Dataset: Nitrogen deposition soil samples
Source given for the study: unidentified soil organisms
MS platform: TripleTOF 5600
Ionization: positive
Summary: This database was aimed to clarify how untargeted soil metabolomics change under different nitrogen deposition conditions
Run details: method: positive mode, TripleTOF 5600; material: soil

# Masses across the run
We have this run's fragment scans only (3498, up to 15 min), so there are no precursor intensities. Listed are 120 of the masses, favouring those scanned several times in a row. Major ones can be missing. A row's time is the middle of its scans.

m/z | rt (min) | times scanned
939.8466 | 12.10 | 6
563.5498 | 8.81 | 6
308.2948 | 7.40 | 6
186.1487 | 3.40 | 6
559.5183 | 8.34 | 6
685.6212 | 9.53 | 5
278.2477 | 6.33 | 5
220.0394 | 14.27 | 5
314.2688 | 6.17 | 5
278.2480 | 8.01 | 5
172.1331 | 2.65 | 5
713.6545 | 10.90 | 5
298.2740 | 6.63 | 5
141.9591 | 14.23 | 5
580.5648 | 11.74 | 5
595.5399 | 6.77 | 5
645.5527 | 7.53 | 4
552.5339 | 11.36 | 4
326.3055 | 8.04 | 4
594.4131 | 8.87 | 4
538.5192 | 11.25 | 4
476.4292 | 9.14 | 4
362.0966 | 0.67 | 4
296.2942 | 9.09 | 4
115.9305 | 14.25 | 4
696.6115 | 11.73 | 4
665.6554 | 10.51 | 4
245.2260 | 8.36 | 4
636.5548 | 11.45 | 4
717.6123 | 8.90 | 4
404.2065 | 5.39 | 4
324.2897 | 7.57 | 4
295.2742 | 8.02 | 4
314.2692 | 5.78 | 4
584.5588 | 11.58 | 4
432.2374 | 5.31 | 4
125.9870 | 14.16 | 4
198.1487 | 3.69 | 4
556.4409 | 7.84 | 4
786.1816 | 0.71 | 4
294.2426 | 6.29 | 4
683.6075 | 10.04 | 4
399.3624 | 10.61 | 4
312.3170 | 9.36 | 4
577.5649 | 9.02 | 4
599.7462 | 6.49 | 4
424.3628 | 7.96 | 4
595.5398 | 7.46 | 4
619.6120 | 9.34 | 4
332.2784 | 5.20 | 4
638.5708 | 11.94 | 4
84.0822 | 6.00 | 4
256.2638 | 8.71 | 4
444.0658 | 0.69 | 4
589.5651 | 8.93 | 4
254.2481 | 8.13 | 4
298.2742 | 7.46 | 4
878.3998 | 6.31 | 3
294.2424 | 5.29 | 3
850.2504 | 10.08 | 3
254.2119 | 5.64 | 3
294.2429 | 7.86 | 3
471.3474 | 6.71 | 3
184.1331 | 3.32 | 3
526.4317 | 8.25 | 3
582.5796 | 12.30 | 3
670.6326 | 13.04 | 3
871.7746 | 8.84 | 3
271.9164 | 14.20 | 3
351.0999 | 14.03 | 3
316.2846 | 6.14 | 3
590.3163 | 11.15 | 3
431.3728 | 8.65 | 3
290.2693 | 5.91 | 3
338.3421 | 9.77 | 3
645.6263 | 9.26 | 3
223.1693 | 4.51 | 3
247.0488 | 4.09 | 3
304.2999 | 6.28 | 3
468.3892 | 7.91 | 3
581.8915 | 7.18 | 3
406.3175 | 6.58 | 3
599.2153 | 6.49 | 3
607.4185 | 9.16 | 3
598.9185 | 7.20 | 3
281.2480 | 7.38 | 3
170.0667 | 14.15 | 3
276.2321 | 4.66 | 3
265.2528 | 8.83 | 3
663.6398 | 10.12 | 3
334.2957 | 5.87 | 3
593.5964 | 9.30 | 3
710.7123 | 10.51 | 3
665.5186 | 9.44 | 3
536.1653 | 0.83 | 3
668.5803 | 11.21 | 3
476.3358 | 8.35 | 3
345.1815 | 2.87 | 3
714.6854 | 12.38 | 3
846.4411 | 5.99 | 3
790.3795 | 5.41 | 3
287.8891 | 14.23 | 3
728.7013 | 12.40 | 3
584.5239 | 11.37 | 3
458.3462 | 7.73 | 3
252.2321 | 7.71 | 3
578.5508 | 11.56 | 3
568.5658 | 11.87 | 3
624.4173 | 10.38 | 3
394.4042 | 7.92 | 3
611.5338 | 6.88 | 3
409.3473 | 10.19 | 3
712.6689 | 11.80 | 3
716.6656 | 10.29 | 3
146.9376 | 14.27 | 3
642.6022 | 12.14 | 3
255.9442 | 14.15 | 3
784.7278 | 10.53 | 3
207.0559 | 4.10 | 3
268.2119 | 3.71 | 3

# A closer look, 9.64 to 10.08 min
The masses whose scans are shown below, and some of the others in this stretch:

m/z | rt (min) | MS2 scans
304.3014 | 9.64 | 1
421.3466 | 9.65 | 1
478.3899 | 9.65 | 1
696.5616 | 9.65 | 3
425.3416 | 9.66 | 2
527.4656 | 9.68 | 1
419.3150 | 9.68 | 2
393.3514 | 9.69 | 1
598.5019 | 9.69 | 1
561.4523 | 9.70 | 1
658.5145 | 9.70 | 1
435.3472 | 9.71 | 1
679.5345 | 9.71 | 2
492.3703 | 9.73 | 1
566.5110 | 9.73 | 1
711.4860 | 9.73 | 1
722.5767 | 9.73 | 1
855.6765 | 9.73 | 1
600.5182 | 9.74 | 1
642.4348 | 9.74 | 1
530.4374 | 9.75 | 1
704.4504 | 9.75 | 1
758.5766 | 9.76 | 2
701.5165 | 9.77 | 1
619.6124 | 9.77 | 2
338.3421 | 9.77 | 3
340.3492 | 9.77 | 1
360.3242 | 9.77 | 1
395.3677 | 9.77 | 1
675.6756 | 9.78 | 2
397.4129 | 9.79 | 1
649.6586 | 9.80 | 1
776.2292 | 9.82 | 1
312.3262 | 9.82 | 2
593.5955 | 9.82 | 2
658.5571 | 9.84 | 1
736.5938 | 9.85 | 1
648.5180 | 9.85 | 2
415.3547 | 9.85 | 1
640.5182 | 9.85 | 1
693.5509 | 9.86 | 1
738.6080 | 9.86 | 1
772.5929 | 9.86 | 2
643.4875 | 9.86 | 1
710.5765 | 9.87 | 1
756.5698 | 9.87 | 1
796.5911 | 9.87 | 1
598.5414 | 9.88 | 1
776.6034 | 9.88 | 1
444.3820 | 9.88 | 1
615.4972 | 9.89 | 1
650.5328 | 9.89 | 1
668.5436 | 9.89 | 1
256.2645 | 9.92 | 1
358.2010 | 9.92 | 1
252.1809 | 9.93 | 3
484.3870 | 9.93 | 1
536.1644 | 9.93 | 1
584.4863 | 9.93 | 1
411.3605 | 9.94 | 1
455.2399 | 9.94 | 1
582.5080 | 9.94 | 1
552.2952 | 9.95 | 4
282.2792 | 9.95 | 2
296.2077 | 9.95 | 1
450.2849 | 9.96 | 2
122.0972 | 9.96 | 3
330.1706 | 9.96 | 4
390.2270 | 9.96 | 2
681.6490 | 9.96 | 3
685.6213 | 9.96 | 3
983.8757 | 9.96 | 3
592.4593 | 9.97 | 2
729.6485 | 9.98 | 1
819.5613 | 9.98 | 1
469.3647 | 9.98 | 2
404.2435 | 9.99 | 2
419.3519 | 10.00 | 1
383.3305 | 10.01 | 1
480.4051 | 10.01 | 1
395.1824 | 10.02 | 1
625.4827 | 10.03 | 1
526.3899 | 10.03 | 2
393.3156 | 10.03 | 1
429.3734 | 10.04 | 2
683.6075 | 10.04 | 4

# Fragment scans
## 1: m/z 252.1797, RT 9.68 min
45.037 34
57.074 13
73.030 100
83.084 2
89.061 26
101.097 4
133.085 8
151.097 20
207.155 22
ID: Ion formula C11H26NO5+; adduct and structure open. This ion alone may not settle the call. Much of the strong signal is not assigned to this ion.

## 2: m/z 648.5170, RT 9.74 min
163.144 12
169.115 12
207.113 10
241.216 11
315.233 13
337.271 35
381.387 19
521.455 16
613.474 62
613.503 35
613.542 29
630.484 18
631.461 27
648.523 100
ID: Tentative composition C39H70NO6+. A better scan would help confirm this.

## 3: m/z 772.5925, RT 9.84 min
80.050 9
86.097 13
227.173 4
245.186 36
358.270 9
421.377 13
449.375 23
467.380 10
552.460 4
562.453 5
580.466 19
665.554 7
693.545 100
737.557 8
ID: Fragments with one fitting formula: 86.097 C5H12N+, 80.050 C5H6N+. No formula scored well. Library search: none.

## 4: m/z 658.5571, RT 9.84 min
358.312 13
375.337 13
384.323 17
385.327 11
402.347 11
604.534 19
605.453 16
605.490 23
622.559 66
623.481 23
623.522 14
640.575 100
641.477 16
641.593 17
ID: Mass differences fit H2O + NH3 to 623.522. No formula scored well. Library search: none.

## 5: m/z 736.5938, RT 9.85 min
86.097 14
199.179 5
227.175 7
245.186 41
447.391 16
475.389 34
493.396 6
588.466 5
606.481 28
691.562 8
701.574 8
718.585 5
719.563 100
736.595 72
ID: Mass differences fit NH3 to 719.563. Fragments with one fitting formula: 86.097 C5H12N+. No formula scored well. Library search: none.

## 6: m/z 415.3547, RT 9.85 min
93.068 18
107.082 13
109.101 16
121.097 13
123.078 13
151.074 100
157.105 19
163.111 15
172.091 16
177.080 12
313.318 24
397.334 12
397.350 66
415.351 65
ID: Fragments with one fitting formula: 109.101 C8H13+. Tentative formulas, best first: C28H47O2+, score 0.35. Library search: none.

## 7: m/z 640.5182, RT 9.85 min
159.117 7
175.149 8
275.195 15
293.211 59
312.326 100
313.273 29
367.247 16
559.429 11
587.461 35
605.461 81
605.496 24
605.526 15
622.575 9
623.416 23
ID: Tentative composition C37H70NO7+. (p = 0.58).
Peak assignments: m/z 159.117 C12H15+ | m/z 175.149 C13H19+ | m/z 293.211 C18H29O3+ | m/z 312.326 C20H42NO+ | m/z 313.273 C19H37O3+ | m/z 367.247 C21H35O5+

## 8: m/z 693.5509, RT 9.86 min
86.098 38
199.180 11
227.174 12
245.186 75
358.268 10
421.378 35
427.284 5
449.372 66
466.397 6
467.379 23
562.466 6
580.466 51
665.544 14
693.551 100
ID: Tentative composition C39H73N4O6+. (p = 0.68).
Peak assignments: m/z 199.180 C11H23N2O+ | m/z 227.174 C12H23N2O2+ | m/z 245.186 C12H25N2O3+ | m/z 358.268 C18H36N3O4+ | m/z 466.397 C27H52N3O3+ | m/z 467.379 C22H51N4O6+ | m/z 580.466 C33H62N3O5+ | m/z 693.551 C39H73N4O6+ (precursor)

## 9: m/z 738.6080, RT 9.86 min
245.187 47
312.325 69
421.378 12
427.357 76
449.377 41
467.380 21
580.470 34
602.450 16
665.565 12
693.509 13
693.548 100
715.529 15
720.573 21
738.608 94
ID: Mass differences fit C2H7N to 693.548. No formula scored well. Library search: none.

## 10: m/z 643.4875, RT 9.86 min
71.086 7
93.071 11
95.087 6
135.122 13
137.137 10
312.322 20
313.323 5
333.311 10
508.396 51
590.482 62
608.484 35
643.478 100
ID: Fragments with one fitting formula: 95.087 C7H11+, 71.086 C5H11+. No formula scored well. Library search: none.

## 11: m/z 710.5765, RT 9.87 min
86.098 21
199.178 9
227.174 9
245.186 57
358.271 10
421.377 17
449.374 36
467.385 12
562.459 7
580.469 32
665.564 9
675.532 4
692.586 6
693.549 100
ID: Tentative composition C39H76N5O6+. (p = 0.65).
Peak assignments: m/z 86.098 C5H12N+ | m/z 227.174 C12H23N2O2+ | m/z 245.186 C12H25N2O3+ | m/z 449.374 C27H49N2O3+ | m/z 467.385 C27H51N2O4+ | m/z 693.549 C39H73N4O6+

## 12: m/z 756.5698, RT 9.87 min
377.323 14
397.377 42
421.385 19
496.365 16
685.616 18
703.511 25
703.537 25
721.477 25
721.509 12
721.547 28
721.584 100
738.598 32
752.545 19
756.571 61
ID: Tentative composition C46H78NO7+. A better scan would help confirm this.

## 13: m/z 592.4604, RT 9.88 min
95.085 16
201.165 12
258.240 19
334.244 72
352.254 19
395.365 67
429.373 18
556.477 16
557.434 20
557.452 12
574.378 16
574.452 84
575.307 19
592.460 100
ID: Tentative composition C32H66NO6S+. (p = 0.58).
Peak assignments: m/z 95.085 C7H11+ | m/z 201.165 C15H21+ | m/z 352.254 C17H38NO4S+ | m/z 395.365 C29H47+ | m/z 574.452 C32H64NO5S+ | m/z 592.460 C32H66NO6S+ (precursor)
Possible structures for C32H65NO6S [M+H]+ (probability): CC(C)CCCCCCCCCCCC(O)C(CS(=O)(=O)O)NC(=O)C(O)CCCCCCCCCCC(C)C 20% | CCCCCCCCCCCCCCC(O)C(CS(=O)(=O)O)NC(=O)C(O)CCCCCCCCCCCCC 15% | other 65%

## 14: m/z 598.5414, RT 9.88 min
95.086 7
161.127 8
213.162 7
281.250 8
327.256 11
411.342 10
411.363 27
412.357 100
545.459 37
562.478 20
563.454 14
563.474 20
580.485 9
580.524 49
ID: Tentative composition C36H72NO5+.

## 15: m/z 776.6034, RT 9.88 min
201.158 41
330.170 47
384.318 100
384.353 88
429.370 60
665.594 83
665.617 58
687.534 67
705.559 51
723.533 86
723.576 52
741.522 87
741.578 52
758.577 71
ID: No formula scored well. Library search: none.

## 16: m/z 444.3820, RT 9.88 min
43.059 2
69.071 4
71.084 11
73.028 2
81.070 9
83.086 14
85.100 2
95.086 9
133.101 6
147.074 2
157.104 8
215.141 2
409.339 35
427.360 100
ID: Tentative composition C29H50NO2+. This ion alone may not settle the call. (p = 0.72).
Peak assignments: m/z 71.084 C5H11+ | m/z 81.070 C6H9+ | m/z 83.086 C6H11+ | m/z 95.086 C7H11+ | m/z 133.101 C10H13+ | m/z 427.360 C29H47O2+

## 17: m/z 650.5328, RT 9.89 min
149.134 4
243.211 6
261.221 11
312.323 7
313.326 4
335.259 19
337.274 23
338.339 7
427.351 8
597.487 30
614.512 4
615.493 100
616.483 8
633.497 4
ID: Ion C39H72NO6+, likely [M+NH4]+ of C39H68O6; structure open. (p = 0.84).
Peak assignments: m/z 149.134 C11H17+ | m/z 243.211 C18H27+ | m/z 261.221 C18H29O+ | m/z 335.259 C21H35O3+ | m/z 337.274 C21H37O3+ | m/z 338.339 C22H44NO+ | m/z 597.487 C39H65O4+ | m/z 614.512 C39H68NO4+ | m/z 615.493 C39H67O5+

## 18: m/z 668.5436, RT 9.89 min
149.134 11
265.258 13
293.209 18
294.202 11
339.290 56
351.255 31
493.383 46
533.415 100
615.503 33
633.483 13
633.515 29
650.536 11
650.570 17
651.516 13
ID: Tentative composition C39H74NO7+. This ion alone may not settle the call.

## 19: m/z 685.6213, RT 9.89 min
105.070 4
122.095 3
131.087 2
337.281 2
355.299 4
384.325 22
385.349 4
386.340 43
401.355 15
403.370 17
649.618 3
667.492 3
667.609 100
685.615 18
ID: Ion C44H81N2O3+, likely [M+H]+ of C44H80N2O3; structure open. (p = 0.87).
Peak assignments: m/z 355.299 C25H39O+ | m/z 384.325 C26H42NO+ | m/z 386.340 C26H44NO+ | m/z 401.355 C26H45N2O+ | m/z 403.370 C26H47N2O+ | m/z 667.609 C44H79N2O2+
Possible structures for C44H80N2O3 [M+H]+ (probability): CCCCCCCCCCCCCCCCCC(=O)NCc1cccc(CNC(=O)CCCCCCCCCCC(O)CCCCCC)c1 23% | CCCCCCCCCCCCCCCCCC(=O)NCc1cccc(CNC(=O)CCCCCCCCCCCCCCCCCO)c1 (in silico) 3% | other 74%

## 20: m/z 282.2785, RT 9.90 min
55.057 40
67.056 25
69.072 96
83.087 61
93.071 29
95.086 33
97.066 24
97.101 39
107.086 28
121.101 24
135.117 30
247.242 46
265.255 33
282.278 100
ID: Ion formula C18H36NO+; adduct and structure open. (p = 0.99).
Peak assignments: m/z 83.087 C6H11+ | m/z 93.071 C7H9+ | m/z 95.086 C7H11+ | m/z 97.066 C6H9O+ | m/z 97.101 C7H13+ | m/z 107.086 C8H11+ | m/z 121.101 C9H13+ | m/z 135.117 C10H15+ | m/z 247.242 C18H31+ | m/z 265.255 C18H33O+ | m/z 282.278 C18H36NO+ (precursor)

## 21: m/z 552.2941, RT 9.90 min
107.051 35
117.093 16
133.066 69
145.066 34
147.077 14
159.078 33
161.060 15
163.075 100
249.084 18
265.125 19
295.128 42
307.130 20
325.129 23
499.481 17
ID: Tentative composition C32H42NO7+. (p = 0.80).
Peak assignments: m/z 133.066 C9H9O+ | m/z 145.066 C10H9O+ | m/z 161.060 C10H9O2+ | m/z 163.075 C10H11O2+ | m/z 307.130 C20H19O3+ | m/z 325.129 C16H21O7+

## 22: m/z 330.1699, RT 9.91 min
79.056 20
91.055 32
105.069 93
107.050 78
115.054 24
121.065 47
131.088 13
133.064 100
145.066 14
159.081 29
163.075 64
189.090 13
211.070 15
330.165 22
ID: C19H20O4, [M+NH4]+: 2,2`-{Methylenebis[(4,1-phenylene)oxymethylene]}bis(oxirane) or an isomer (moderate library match). C(Oc1ccc(Cc2ccc(OCC3CO3)cc2)cc1)C1CO1.
Peak assignments: m/z 91.055 C7H7+ | m/z 107.050 C7H7O+ | m/z 115.054 C9H7+ | m/z 121.065 C8H9O+ | m/z 133.064 C9H9O+ | m/z 145.066 C10H9O+ | m/z 159.081 C11H11O+ | m/z 163.075 C10H11O2+ | m/z 189.090 C12H13O2+

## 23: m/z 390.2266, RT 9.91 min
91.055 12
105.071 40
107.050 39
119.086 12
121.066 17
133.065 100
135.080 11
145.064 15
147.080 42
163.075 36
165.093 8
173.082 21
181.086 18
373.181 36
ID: Ion formula C22H32NO5+; adduct and structure open. (p = 0.99).
Peak assignments: m/z 91.055 C7H7+ | m/z 105.071 C8H9+ | m/z 107.050 C7H7O+ | m/z 119.086 C9H11+ | m/z 121.066 C8H9O+ | m/z 133.065 C9H9O+ | m/z 135.080 C9H11O+ | m/z 145.064 C10H9O+ | m/z 147.080 C10H11O+ | m/z 163.075 C10H11O2+ | m/z 173.082 C8H13O4+ | m/z 181.086 C10H13O3+

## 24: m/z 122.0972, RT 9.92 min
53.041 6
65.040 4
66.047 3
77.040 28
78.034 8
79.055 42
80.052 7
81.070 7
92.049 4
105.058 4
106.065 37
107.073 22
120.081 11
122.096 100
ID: Ion C8H12N+, likely [M+H]+ of C8H11N; structure open. (p = 0.99).
Peak assignments: m/z 65.040 C5H5+ | m/z 77.040 C6H5+ | m/z 78.034 C5H4N+ | m/z 79.055 C6H7+ | m/z 81.070 C6H9+ | m/z 92.049 C6H6N+ | m/z 106.065 C7H8N+ | m/z 122.096 C8H12N+ (precursor)
Possible structures for C8H11N [M+H]+ (probability): 2,4,6-Trimethylpyridine, Cc1cc(C)nc(C)c1 15% | 2,3,6-trimethylpyridine, Cc1ccc(C)c(C)n1 6% | 2,3,5-Trimethylpyridine, Cc1cnc(C)c(C)c1 4% | other 75%

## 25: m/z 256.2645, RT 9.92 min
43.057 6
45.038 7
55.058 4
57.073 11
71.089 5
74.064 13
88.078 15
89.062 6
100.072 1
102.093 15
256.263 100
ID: Ion formula C16H34NO+; adduct and structure open. A better scan would help confirm this.

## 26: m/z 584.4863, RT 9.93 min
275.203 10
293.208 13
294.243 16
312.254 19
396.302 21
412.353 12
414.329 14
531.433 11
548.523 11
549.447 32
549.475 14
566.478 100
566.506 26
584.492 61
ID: Tentative composition C34H66NO6+. (p = 0.58).
Peak assignments: m/z 275.203 C18H27O2+ | m/z 293.208 C18H29O3+ | m/z 294.243 C18H32NO2+ | m/z 312.254 C18H34NO3+ | m/z 549.447 C34H61O5+ | m/z 566.478 C34H64NO5+ | m/z 584.492 C34H66NO6+ (precursor)

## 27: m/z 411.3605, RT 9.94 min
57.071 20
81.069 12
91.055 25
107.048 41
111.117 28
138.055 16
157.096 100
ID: Fragments with one fitting formula: 111.117 C8H15+, 91.055 C7H7+, 57.071 C4H9+. Tentative formulas, best first: C24H47N2O3+, score 0.20. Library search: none.

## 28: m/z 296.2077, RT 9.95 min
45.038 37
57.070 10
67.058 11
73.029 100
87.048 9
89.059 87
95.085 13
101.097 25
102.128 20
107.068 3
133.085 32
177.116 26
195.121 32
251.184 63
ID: Ion formula C13H30NO6+; adduct and structure open. (p = 0.93).
Peak assignments: m/z 57.070 C4H9+ | m/z 73.029 C3H5O2+ | m/z 89.059 C4H9O2+ | m/z 95.085 C7H11+ | m/z 101.097 C6H13O+ | m/z 133.085 C6H13O3+ | m/z 195.121 C8H19O5+ | m/z 251.184 C12H27O5+

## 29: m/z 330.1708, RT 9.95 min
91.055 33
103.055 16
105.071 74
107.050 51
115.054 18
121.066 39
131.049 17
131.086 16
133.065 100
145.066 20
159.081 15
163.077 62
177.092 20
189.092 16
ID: Level 3: C19H20O4 | [M+NH4]+ | 2,2`-{Methylenebis[(4,1-phenylene)oxymethylene]}bis(oxirane) or isomer | c1cc(OCC2CO2)ccc1Cc1ccc(OCC2CO2)cc1.
Peak assignments: m/z 91.055 C7H7+ | m/z 103.055 C8H7+ | m/z 107.050 C7H7O+ | m/z 115.054 C9H7+ | m/z 121.066 C8H9O+ | m/z 133.065 C9H9O+ | m/z 145.066 C10H9O+ | m/z 159.081 C11H11O+ | m/z 163.077 C10H11O2+ | m/z 189.092 C12H13O2+

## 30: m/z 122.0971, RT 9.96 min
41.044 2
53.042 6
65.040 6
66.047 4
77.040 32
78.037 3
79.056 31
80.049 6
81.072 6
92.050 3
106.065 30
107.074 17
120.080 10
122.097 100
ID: Ion C8H12N+, likely [M+H]+ of C8H11N; structure open. (p = 0.99). Likely class: Pyridines and derivatives.
Peak assignments: m/z 77.040 C6H5+ | m/z 79.056 C6H7+ | m/z 80.049 C5H6N+ | m/z 92.050 C6H6N+ | m/z 106.065 C7H8N+ | m/z 122.097 C8H12N+ (precursor)
Possible structures for C8H11N [M+H]+ (probability): 2,4,6-Trimethylpyridine, Cc1cc(C)nc(C)c1 15% | 2,3,6-trimethylpyridine, Cc1ccc(C)c(C)n1 6% | 2,3,5-Trimethylpyridine, Cc1cnc(C)c(C)c1 4% | other 75%

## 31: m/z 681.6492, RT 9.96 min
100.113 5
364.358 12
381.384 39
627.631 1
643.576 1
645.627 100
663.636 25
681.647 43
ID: Ion C42H85N2O4+, likely [M+H]+ of C42H84N2O4; structure open. (p = 0.98).
Peak assignments: m/z 100.113 C6H14N+ | m/z 364.358 C24H46NO+ | m/z 381.384 C24H49N2O+ | m/z 645.627 C42H81N2O2+ | m/z 663.636 C42H83N2O3+ | m/z 681.647 C42H85N2O4+ (precursor)

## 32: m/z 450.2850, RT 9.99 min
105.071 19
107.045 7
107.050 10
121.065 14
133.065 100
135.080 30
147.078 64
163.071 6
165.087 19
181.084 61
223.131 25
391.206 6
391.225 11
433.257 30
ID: Ion C25H40NO6+, likely [M+NH4]+ of C25H36O6; structure open. (p = 0.98).
Peak assignments: m/z 105.071 C8H9+ | m/z 107.050 C7H7O+ | m/z 121.065 C8H9O+ | m/z 133.065 C9H9O+ | m/z 135.080 C9H11O+ | m/z 181.084 C10H13O3+ | m/z 223.131 C13H19O3+ | m/z 433.257 C25H37O6+

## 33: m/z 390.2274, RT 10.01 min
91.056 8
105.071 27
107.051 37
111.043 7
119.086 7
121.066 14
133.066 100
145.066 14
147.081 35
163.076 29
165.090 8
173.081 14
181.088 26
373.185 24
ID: Ion formula C22H32NO5+; adduct and structure open. (p = 0.99).
Peak assignments: m/z 111.043 C6H7O2+ | m/z 119.086 C9H11+ | m/z 121.066 C8H9O+ | m/z 133.066 C9H9O+ | m/z 147.081 C10H11O+ | m/z 163.076 C10H11O2+ | m/z 165.090 C10H13O2+ | m/z 173.081 C8H13O4+

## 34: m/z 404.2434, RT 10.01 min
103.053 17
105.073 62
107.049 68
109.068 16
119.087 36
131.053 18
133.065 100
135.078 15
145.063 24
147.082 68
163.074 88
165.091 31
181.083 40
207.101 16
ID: Ion formula C23H34NO5+; adduct and structure open. (p = 0.98).
Peak assignments: m/z 103.053 C8H7+ | m/z 107.049 C7H7O+ | m/z 119.087 C9H11+ | m/z 133.065 C9H9O+ | m/z 147.082 C10H11O+ | m/z 163.074 C10H11O2+ | m/z 165.091 C10H13O2+ | m/z 207.101 C12H15O3+

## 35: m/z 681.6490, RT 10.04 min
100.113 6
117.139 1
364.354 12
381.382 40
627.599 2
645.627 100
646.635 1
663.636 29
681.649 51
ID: Ion formula C42H85N2O4+; adduct and structure open. (p = 0.98). Likely class: Fatty Acyls.
Peak assignments: m/z 100.113 C6H14N+ | m/z 364.354 C24H46NO+ | m/z 381.382 C24H49N2O+ | m/z 645.627 C42H81N2O2+ | m/z 663.636 C42H83N2O3+ | m/z 681.649 C42H85N2O4+ (precursor)

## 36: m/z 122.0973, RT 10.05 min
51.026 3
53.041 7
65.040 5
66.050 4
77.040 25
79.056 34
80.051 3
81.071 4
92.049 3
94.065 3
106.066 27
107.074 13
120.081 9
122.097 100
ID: Ion C8H12N+, likely [M+H]+ of C8H11N; structure open. (p = 0.99). Likely class: Pyridines and derivatives.
Peak assignments: m/z 79.056 C6H7+ | m/z 80.051 C5H6N+ | m/z 81.071 C6H9+ | m/z 92.049 C6H6N+ | m/z 94.065 C6H8N+ | m/z 106.066 C7H8N+ | m/z 122.097 C8H12N+ (precursor)
Possible structures for C8H11N [M+H]+ (probability): 2,4,6-Trimethylpyridine, Cc1cc(C)nc(C)c1 15% | 2,3,6-trimethylpyridine, Cc1ccc(C)c(C)n1 6% | 2,3,5-Trimethylpyridine, Cc1cnc(C)c(C)c1 4% | other 75%

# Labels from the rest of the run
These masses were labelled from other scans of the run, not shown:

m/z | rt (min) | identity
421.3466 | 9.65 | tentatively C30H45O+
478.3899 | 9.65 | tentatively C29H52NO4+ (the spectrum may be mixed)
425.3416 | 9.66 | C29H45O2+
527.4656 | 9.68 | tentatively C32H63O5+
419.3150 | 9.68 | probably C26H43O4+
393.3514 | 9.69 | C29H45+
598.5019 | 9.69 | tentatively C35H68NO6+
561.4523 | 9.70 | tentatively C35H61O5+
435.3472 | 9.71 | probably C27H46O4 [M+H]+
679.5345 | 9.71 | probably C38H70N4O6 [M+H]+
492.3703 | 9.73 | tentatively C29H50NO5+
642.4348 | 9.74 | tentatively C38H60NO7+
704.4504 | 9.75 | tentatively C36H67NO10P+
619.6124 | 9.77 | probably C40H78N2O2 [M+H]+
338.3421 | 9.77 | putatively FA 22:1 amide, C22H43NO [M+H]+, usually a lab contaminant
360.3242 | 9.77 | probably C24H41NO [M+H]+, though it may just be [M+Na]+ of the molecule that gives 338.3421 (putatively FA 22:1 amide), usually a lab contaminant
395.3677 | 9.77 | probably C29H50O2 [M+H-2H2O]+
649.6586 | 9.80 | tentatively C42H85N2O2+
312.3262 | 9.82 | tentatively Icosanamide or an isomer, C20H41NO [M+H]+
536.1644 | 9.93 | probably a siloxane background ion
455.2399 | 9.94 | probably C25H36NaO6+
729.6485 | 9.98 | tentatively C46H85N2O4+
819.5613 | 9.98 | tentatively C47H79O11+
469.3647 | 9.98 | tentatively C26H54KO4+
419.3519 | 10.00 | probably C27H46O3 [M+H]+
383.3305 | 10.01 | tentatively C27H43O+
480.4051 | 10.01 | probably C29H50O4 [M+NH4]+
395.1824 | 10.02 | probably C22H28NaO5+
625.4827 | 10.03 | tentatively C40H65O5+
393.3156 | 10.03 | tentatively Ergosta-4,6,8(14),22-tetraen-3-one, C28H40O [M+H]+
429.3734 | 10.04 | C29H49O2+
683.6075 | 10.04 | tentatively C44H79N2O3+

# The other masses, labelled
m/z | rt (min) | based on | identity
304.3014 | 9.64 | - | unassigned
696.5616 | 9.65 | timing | probably [M+NH4]+ of the molecule that gives 679.5345 (C38H70N4O6)
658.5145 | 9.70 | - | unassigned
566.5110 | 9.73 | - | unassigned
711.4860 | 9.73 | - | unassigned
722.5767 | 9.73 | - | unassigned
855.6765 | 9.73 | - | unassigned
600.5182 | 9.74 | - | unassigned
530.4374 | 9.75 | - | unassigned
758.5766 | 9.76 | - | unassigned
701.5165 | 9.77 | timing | probably [M+Na]+ of the molecule that gives 679.5345 (C38H70N4O6)
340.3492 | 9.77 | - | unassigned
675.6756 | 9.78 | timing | probably [2M+H]+ of the molecule that gives 338.3421 (putatively FA 22:1 amide), usually a lab contaminant
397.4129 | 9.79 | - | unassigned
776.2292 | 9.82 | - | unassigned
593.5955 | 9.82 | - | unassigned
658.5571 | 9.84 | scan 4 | unassigned
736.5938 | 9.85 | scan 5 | unassigned
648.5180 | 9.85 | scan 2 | tentatively C39H70NO6+
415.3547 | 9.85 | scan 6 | unassigned
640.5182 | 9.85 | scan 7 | tentatively C37H70NO7+
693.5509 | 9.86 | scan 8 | tentatively C39H73N4O6+
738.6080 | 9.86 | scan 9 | unassigned
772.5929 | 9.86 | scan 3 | unassigned
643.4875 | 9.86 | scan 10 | unassigned
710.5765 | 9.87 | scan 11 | tentatively C39H76N5O6+
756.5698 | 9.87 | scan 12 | tentatively C46H78NO7+
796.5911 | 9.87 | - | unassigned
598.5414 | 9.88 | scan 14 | tentatively C36H72NO5+
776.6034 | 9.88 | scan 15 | unassigned
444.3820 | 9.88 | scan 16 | tentatively C29H50NO2+
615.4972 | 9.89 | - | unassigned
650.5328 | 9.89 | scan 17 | probably C39H68O6 [M+NH4]+
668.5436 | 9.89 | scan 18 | tentatively C39H74NO7+
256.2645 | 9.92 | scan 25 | probably C16H34NO+
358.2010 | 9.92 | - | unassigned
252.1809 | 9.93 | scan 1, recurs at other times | probably C11H26NO5+ (the spectrum may be mixed) (perhaps background, or a peak's tail)
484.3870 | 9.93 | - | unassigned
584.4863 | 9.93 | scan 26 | tentatively C34H66NO6+
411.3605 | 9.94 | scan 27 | unassigned
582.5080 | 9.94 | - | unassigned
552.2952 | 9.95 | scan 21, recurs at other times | tentatively C32H42NO7+ (perhaps background, or a peak's tail)
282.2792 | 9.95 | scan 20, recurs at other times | C18H36NO+ (perhaps background, or a peak's tail)
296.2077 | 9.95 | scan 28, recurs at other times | C13H30NO6+ (perhaps background, or a peak's tail)
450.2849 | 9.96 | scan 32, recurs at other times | probably C25H36O6 [M+NH4]+ (perhaps background, or a peak's tail)
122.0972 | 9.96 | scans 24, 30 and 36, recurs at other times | probably C8H11N [M+H]+ (perhaps background, or a peak's tail)
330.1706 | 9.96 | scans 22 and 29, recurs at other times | tentatively 2,2`-{Methylenebis[(4,1-phenylene)oxymethylene]}bis(oxirane) or an isomer, C19H20O4 [M+NH4]+, usually a lab contaminant (perhaps background, or a peak's tail)
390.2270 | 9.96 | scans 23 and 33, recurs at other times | C22H32NO5+ (perhaps background, or a peak's tail)
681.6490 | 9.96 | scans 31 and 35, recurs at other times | probably C42H84N2O4 [M+H]+ (perhaps background, or a peak's tail)
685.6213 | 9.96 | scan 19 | probably C44H80N2O3 [M+H]+
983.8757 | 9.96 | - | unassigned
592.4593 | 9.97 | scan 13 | tentatively C32H66NO6S+
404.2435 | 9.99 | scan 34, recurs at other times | C23H34NO5+ (perhaps background, or a peak's tail)
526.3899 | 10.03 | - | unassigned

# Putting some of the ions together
- At 9.71 min, 3 masses probably come from one molecule, C38H70N4O6: 679.5345 [M+H]+, 701.5165 [M+Na]+ and 696.5616 [M+NH4]+.
- At 9.77 min, 2 masses probably come from one molecule, putatively FA 22:1 amide (C22H43NO), usually a lab contaminant: 338.3421 [M+H]+ and 675.6756 [2M+H]+.